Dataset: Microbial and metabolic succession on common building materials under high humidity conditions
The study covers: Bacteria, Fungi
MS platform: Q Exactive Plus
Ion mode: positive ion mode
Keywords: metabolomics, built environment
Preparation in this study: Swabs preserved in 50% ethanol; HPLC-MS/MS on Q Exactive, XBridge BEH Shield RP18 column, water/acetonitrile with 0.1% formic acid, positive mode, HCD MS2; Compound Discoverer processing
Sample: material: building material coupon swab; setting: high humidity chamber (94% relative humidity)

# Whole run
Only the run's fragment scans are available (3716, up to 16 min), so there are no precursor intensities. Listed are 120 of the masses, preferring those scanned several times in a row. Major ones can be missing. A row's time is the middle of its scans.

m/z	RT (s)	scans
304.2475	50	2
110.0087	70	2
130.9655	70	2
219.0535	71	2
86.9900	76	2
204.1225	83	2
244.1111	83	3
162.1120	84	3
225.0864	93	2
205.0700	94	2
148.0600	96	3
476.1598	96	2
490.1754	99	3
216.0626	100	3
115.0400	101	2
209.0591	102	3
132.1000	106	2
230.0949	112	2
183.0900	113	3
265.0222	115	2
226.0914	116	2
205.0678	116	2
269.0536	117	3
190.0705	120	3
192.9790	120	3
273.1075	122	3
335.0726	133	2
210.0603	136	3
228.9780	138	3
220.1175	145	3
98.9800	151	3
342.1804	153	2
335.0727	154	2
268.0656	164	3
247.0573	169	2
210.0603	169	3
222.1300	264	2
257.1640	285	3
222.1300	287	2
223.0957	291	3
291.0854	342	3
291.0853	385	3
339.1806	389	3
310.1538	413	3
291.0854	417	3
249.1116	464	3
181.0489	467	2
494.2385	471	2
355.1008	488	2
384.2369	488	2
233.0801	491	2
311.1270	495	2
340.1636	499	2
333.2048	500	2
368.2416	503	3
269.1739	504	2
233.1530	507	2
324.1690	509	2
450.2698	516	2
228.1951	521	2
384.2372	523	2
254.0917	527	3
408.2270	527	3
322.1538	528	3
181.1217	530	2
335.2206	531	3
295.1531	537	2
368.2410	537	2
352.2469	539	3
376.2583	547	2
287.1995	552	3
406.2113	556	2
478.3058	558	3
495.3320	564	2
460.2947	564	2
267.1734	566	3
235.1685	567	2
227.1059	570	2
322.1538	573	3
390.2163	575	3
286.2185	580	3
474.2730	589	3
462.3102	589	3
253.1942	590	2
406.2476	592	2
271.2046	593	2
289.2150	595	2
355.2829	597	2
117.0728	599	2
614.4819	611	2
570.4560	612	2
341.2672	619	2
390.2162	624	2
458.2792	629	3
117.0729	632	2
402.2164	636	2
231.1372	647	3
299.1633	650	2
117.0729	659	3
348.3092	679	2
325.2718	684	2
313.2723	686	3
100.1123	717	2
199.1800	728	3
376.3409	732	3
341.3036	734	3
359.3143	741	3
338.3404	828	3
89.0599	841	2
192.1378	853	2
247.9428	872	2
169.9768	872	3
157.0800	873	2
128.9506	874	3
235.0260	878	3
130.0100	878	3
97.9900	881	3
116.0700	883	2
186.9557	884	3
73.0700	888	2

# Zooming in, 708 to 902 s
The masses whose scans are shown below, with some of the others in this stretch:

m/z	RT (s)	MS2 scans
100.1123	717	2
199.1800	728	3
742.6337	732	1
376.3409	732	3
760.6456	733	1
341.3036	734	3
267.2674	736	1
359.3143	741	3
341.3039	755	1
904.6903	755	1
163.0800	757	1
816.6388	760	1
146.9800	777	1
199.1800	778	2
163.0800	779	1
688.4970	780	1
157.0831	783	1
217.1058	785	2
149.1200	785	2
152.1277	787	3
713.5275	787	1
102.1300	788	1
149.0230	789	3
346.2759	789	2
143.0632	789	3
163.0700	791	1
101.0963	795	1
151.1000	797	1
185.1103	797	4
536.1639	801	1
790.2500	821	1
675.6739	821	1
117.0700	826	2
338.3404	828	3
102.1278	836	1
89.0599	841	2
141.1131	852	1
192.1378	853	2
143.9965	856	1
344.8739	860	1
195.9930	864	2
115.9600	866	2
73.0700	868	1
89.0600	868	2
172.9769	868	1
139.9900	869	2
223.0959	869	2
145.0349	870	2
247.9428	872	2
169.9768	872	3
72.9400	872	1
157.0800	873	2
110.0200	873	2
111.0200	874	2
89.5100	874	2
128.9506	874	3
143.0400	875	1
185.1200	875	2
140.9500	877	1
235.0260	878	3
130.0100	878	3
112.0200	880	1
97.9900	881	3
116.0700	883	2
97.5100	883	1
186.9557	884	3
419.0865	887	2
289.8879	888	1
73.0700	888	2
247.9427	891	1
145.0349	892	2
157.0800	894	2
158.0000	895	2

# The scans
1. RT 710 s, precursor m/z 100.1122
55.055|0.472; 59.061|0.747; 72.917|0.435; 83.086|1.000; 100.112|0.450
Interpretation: The ion is C6H14N+. Likely class: Organonitrogen compounds.
Peak formulas, by exact mass:
- 100.112 C6H14N+ precursor
- 83.086 C6H11+ (NH3 lost)
- 55.055 C4H7+ (C2H7N lost)

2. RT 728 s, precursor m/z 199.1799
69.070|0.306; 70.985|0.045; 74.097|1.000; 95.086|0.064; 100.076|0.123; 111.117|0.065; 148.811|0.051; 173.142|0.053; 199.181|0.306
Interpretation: Likely formula C11H22N2O ([M+H]+, ion C11H23N2O+). Likely class: Organic carbonic acids and derivatives.
Peak formulas, by exact mass:
- 199.181 C11H23N2O+ precursor
- 111.117 C8H15+ (C3H8N2O lost)
- 100.076 C5H10NO+ (C6H13N lost)
- 95.086 C7H11+ (C4H12N2O lost)
- 74.097 C4H12N+ (C7H11NO lost)
- 69.070 C5H9+ (C6H14N2O lost)
Structure candidates for C11H22N2O [M+H]+, most likely first:
- 0.22 3-cyclohexyl-1,1-diethylurea, CCN(CC)C(=O)NC1CCCCC1
- 0.78 something else

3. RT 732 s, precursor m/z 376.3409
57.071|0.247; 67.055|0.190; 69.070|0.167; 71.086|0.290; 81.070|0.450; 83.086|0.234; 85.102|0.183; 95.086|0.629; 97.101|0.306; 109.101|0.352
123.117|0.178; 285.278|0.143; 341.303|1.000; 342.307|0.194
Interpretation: C21H42O4, seen as [M+NH4]+: MG 18:0. The spectrum gives chain length, not branching or attachment site.
Peak formulas, by exact mass:
- 341.303 C21H41O3+ (H2O + NH3 lost)
- 285.278 C18H37O2+ (C3H9NO2 lost)
- 123.117 C9H15+
- 109.101 C8H13+
- 97.101 C7H13+
- 95.086 C7H11+
- 85.102 C6H13+
- 83.086 C6H11+
- 81.070 C6H9+
- 71.086 C5H11+

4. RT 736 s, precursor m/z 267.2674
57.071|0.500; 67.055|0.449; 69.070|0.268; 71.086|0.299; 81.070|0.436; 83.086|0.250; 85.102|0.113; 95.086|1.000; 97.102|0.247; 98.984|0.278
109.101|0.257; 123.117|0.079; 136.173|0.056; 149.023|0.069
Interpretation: The ion is C18H35O+.
Peak formulas, by exact mass:
- 123.117 C9H15+ (C9H20O lost)
- 109.101 C8H13+ (C10H22O lost)
- 97.102 C7H13+ (C11H22O lost)
- 95.086 C7H11+ (C11H24O lost)
- 85.102 C6H13+ (C12H22O lost)
- 83.086 C6H11+ (C12H24O lost)
- 81.070 C6H9+ (C12H26O lost)
- 71.086 C5H11+ (C13H24O lost)
- 69.070 C5H9+ (C13H26O lost)
- 67.055 C5H7+
- 57.071 C4H9+

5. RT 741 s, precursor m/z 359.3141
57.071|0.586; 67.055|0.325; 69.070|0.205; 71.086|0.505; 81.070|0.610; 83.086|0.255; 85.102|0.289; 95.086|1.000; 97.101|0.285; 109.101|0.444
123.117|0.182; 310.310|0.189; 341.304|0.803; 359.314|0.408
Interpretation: MG 18:0, C21H42O4, [M+H]+ (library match). The spectrum gives chain length, not branching or attachment site.
Peak formulas, by exact mass:
- 359.314 C21H43O4+ precursor
- 341.304 C21H41O3+ (H2O lost)
- 123.117 C9H15+
- 109.101 C8H13+
- 97.101 C7H13+
- 95.086 C7H11+
- 85.102 C6H13+
- 83.086 C6H11+
- 81.070 C6H9+
- 71.086 C5H11+
- 69.070 C5H9+
- 67.055 C5H7+
- 57.071 C4H9+

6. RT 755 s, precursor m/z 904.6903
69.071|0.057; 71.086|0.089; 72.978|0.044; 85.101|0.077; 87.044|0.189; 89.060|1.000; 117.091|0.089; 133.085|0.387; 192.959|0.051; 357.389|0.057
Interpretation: Likely formula C46H94O15 ([M+NH4]+, ion C46H98NO15+).
Peak formulas, by exact mass:
- 133.085 C6H13O3+
- 117.091 C6H13O2+
- 89.060 C4H9O2+
- 87.044 C4H7O2+
- 85.101 C6H13+
- 71.086 C5H11+
- 69.071 C5H9+
Structure candidates for C46H94O15 [M+NH4]+, most likely first:
- 0.49 CCCCCCCCCCCCCCCCCCOCCOCCOCCOCCOCCOCCOCCOCCOCCOCCOCCOCCOCCOCCO
- 0.51 something else

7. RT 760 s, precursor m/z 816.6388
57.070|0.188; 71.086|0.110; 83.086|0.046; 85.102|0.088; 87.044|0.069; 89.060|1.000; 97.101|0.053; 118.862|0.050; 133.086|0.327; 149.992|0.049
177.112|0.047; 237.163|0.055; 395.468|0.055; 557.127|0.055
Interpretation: Likely formula C42H86O13 ([M+NH4]+, ion C42H90NO13+). Likely class: Organooxygen compounds.
Peak formulas, by exact mass:
- 237.163 C18H21+
- 177.112 C8H17O4+
- 133.086 C6H13O3+
- 97.101 C7H13+
- 89.060 C4H9O2+
- 87.044 C4H7O2+
- 85.102 C6H13+
- 83.086 C6H11+
- 71.086 C5H11+
- 57.070 C4H9+
Structure candidates for C42H86O13 [M+NH4]+, most likely first:
- 0.49 CCCCCCCCCCCCCCCCCCOCCOCCOCCOCCOCCOCCOCCOCCOCCOCCOCCOCCO
- 0.51 something else

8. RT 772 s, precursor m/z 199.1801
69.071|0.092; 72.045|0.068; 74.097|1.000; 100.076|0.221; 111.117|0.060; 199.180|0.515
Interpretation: Likely formula C11H22N2O ([M+H]+, ion C11H23N2O+).
Peak formulas, by exact mass:
- 199.180 C11H23N2O+ precursor
- 111.117 C8H15+ (C3H8N2O lost)
- 100.076 C5H10NO+ (C6H13N lost)
- 74.097 C4H12N+ (C7H11NO lost)
- 72.045 C3H6NO+ (C8H17N lost)
- 69.071 C5H9+ (C6H14N2O lost)
Structure candidates for C11H22N2O [M+H]+, most likely first:
- 0.20 3-cyclohexyl-1,1-diethylurea, CCN(CC)C(=O)NC1CCCCC1
- 0.80 something else

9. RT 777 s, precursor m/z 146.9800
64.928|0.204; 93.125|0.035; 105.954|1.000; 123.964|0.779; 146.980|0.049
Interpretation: Reads as inorganic or metal-containing ion.

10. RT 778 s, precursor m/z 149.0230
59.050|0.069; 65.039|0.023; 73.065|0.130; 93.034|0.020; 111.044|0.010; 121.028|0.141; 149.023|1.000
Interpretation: The ion is C8H5O3+.

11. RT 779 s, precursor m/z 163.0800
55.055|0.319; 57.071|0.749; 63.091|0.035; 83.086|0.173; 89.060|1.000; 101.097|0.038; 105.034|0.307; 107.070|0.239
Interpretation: By mass alone: 89.060 C4H9O2+, 83.086 C6H11+, 57.071 C4H9+, 55.055 C4H7+. Possible markers: 89.060 (polyethylene glycol unit).

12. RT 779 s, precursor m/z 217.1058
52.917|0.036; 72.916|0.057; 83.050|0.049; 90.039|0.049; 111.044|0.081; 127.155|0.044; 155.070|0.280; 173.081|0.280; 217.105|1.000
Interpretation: By mass alone: 155.070 C8H11O3+, 111.044 C6H7O2+, 83.050 C5H7O+. Ranked ion formulas (unconfirmed): C10H17O5+ 0.48. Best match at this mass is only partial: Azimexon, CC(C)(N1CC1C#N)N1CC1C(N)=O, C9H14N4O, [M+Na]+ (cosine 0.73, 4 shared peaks).

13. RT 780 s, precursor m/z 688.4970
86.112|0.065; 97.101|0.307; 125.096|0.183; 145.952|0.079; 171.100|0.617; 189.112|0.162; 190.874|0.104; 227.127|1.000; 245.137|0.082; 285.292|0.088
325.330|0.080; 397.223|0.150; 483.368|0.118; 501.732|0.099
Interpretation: By mass alone: 125.096 C8H13O+, 97.101 C7H13+.

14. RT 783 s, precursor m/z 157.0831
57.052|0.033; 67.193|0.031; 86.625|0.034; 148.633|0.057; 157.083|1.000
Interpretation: The ion is C6H14NaO3+. This ion alone may not settle the call.

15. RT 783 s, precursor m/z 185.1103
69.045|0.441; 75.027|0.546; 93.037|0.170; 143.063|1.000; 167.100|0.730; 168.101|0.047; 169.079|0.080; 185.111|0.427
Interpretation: Precursor loses H2O to 167.100, C3H6 to 143.063. By mass alone: 69.045 C3H5N2+.

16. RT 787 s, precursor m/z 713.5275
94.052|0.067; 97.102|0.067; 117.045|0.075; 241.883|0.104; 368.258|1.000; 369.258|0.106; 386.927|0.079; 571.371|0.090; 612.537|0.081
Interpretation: By mass alone: 97.102 C7H13+. Ranked ion formulas (unconfirmed): C39H73N2O9+ 0.09.

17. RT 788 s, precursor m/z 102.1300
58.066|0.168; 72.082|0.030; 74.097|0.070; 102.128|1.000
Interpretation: Likely formula C6H15N ([M+H]+, ion C6H16N+).
Peak formulas, by exact mass:
- 102.128 C6H16N+ precursor
- 74.097 C4H12N+ (C2H4 lost)
- 72.082 C4H10N+ (C2H6 lost)
- 58.066 C3H8N+ (C3H8 lost)
Structure candidates for C6H15N [M+H]+, most likely first:
- 0.34 Triethylamine, CCN(CC)CC
- 0.16 hexylamine, CCCCCCN
- 0.08 1,3-Dimethylbutylamine, CC(C)CC(C)N
- 0.05 N,N-dimethylbutylamine, CCCCN(C)C
- 0.37 something else

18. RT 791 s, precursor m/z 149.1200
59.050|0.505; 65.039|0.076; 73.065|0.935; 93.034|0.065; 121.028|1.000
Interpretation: No annotation.

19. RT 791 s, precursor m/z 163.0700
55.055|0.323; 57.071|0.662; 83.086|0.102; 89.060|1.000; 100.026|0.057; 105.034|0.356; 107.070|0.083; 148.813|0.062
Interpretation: By mass alone: 107.070 C4H11O3+, 89.060 C4H9O2+. Possible markers: 89.060 (polyethylene glycol unit).

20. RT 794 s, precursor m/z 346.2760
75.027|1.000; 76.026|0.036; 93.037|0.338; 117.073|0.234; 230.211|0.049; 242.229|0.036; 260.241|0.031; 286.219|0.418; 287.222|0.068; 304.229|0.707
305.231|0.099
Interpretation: Precursor loses C3H6 to 304.229. Ranked ion formulas (unconfirmed): C19H40NO2S+ 0.20.

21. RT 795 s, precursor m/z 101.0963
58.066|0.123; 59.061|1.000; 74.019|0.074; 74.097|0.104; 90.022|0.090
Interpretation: By mass alone: 59.061 C2H7N2+, 58.066 C3H8N+.

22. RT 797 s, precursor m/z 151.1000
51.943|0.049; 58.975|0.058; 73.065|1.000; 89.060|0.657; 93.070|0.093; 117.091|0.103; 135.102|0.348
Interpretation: By mass alone: 93.070 C7H9+.

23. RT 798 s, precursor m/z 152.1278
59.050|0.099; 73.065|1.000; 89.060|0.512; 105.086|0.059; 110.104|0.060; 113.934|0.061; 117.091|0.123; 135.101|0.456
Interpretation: Likely 2-(2-Ethoxyethoxy)ethanol, CCOCCOCCO (C6H14O3, [M+NH4]+).
Peak formulas, by exact mass:
- 135.101 C6H15O3+ (NH3 lost)
- 117.091 C6H13O2+ (H2O + NH3 lost)
- 89.060 C4H9O2+
- 73.065 C4H9O+ (*CCOCC)
- 59.050 C3H7O+
Structure candidates for C6H14O3 [M+NH4]+, most likely first:
- 0.81 2-(2-Ethoxyethoxy)ethanol, CCOCCOCCO
- 0.19 something else

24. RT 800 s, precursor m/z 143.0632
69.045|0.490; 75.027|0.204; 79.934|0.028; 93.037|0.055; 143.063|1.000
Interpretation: Likely formula C6H10N2S ([M+H]+, ion C6H11N2S+). This scan alone may not settle the call.
Peak formulas, by exact mass:
- 143.063 C6H11N2S+ precursor
- 75.027 C3H7S+ (C3H4N2 lost)
- 69.045 C3H5N2+ (C3H6S lost)
Structure candidates for C6H10N2S [M+H]+, most likely first:
- 0.12 2-pyrazol-1-ylpropane-2-thiol, CC(C)(S)n1cccn1
- 0.06 3-imidazol-1-ylpropane-1-thiol, SCCCn1ccnc1
- 0.04 1-imidazol-1-ylpropane-2-thiol, CC(S)Cn1ccnc1
- 0.78 something else

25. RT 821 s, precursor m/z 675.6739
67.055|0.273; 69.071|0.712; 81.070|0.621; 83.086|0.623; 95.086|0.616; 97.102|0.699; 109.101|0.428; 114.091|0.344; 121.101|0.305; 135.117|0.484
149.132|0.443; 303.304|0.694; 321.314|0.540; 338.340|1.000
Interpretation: The ion is C44H87N2O2+.
Peak formulas, by exact mass:
- 338.340 C22H44NO+
- 321.314 C22H41O+
- 303.304 C22H39+
- 149.132 C11H17+
- 135.117 C10H15+
- 121.101 C9H13+
- 114.091 C6H12NO+
- 109.101 C8H13+
- 97.102 C7H13+
- 95.086 C7H11+
- 83.086 C6H11+
- 81.070 C6H9+
- 69.071 C5H9+
- 67.055 C5H7+

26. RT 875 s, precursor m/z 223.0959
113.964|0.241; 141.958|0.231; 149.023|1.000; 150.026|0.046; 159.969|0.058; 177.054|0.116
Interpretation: [M+H]+ of C12H14O4: Diethyl phthalate, CCOC(=O)c1ccccc1C(=O)OCC.
Peak formulas, by exact mass:
- 177.054 C10H9O3+ (C2H6O lost)
- 149.023 C8H5O3+ (C4H10O lost)
Structure candidates for C12H14O4 [M+H]+, most likely first:
- 0.95 Diethyl phthalate, CCOC(=O)c1ccccc1C(=O)OCC
- 0.05 something else

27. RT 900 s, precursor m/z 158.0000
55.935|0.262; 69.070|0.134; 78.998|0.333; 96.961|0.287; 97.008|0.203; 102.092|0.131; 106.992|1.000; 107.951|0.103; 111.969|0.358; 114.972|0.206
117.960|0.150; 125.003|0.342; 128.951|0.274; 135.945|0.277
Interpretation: Unassigned.

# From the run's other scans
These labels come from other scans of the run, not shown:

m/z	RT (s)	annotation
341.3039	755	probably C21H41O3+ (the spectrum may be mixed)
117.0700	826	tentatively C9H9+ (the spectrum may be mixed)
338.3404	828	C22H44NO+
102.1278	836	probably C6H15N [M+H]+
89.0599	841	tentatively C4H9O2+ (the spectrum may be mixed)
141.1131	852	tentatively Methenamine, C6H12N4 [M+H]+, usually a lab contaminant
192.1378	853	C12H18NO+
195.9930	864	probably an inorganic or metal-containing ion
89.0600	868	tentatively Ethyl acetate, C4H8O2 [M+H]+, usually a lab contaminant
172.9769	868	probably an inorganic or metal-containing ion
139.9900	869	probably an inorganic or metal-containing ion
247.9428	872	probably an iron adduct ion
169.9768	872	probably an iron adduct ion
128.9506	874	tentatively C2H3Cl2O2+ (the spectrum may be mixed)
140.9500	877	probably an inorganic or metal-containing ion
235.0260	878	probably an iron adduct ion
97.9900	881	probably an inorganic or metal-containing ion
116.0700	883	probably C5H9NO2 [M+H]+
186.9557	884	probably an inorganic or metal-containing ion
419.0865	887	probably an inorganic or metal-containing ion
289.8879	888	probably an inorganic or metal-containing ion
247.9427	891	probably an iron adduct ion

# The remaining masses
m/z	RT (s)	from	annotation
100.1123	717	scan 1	C6H14N+
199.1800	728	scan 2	probably C11H22N2O [M+H]+
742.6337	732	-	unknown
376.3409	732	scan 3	putatively MG 18:0, C21H42O4 [M+NH4]+
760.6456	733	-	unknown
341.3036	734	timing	probably [M+H-H2O]+ of the molecule that gives 376.3409 (putatively MG 18:0)
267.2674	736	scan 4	C18H35O+
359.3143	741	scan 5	putatively MG 18:0, C21H42O4 [M+H]+
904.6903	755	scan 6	probably C46H94O15 [M+NH4]+
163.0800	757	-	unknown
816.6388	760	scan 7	probably C42H86O13 [M+NH4]+
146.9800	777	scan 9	probably an inorganic or metal-containing ion
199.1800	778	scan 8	probably C11H22N2O [M+H]+
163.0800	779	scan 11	unknown
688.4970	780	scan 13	unknown
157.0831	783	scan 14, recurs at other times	probably C6H14NaO3+ (perhaps background, or a peak's tail)
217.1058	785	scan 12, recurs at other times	unknown (perhaps background, or a peak's tail)
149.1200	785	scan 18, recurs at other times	unknown (perhaps background, or a peak's tail)
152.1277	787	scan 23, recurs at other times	likely 2-(2-Ethoxyethoxy)ethanol, C6H14O3 [M+NH4]+, usually a lab contaminant (perhaps background, or a peak's tail)
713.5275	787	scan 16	unknown
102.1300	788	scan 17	probably C6H15N [M+H]+
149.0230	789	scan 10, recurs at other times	probably C8H5O3+ (perhaps background, or a peak's tail)
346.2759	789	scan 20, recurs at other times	unknown (perhaps background, or a peak's tail)
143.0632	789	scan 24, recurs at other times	probably C6H10N2S [M+H]+ (perhaps background, or a peak's tail)
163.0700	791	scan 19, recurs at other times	unknown (perhaps background, or a peak's tail)
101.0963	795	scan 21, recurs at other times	unknown (perhaps background, or a peak's tail)
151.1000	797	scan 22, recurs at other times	unknown (perhaps background, or a peak's tail)
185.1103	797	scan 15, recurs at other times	unknown (perhaps background, or a peak's tail)
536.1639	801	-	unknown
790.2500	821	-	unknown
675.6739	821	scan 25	C44H87N2O2+
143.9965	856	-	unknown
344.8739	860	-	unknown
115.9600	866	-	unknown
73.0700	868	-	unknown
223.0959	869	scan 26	Diethyl phthalate, C12H14O4 [M+H]+, usually a lab contaminant
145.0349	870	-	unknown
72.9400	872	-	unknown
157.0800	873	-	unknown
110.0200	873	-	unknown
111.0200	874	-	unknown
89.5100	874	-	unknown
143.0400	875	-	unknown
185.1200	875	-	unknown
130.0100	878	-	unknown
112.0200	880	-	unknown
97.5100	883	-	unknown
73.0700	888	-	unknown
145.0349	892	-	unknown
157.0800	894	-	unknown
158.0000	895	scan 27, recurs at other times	unknown (perhaps background, or a peak's tail)

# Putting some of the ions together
- At 732 s, 2 masses probably come from one molecule, putatively MG 18:0 (C21H42O4): 376.3409 [M+NH4]+ and 341.3036 [M+H-H2O]+.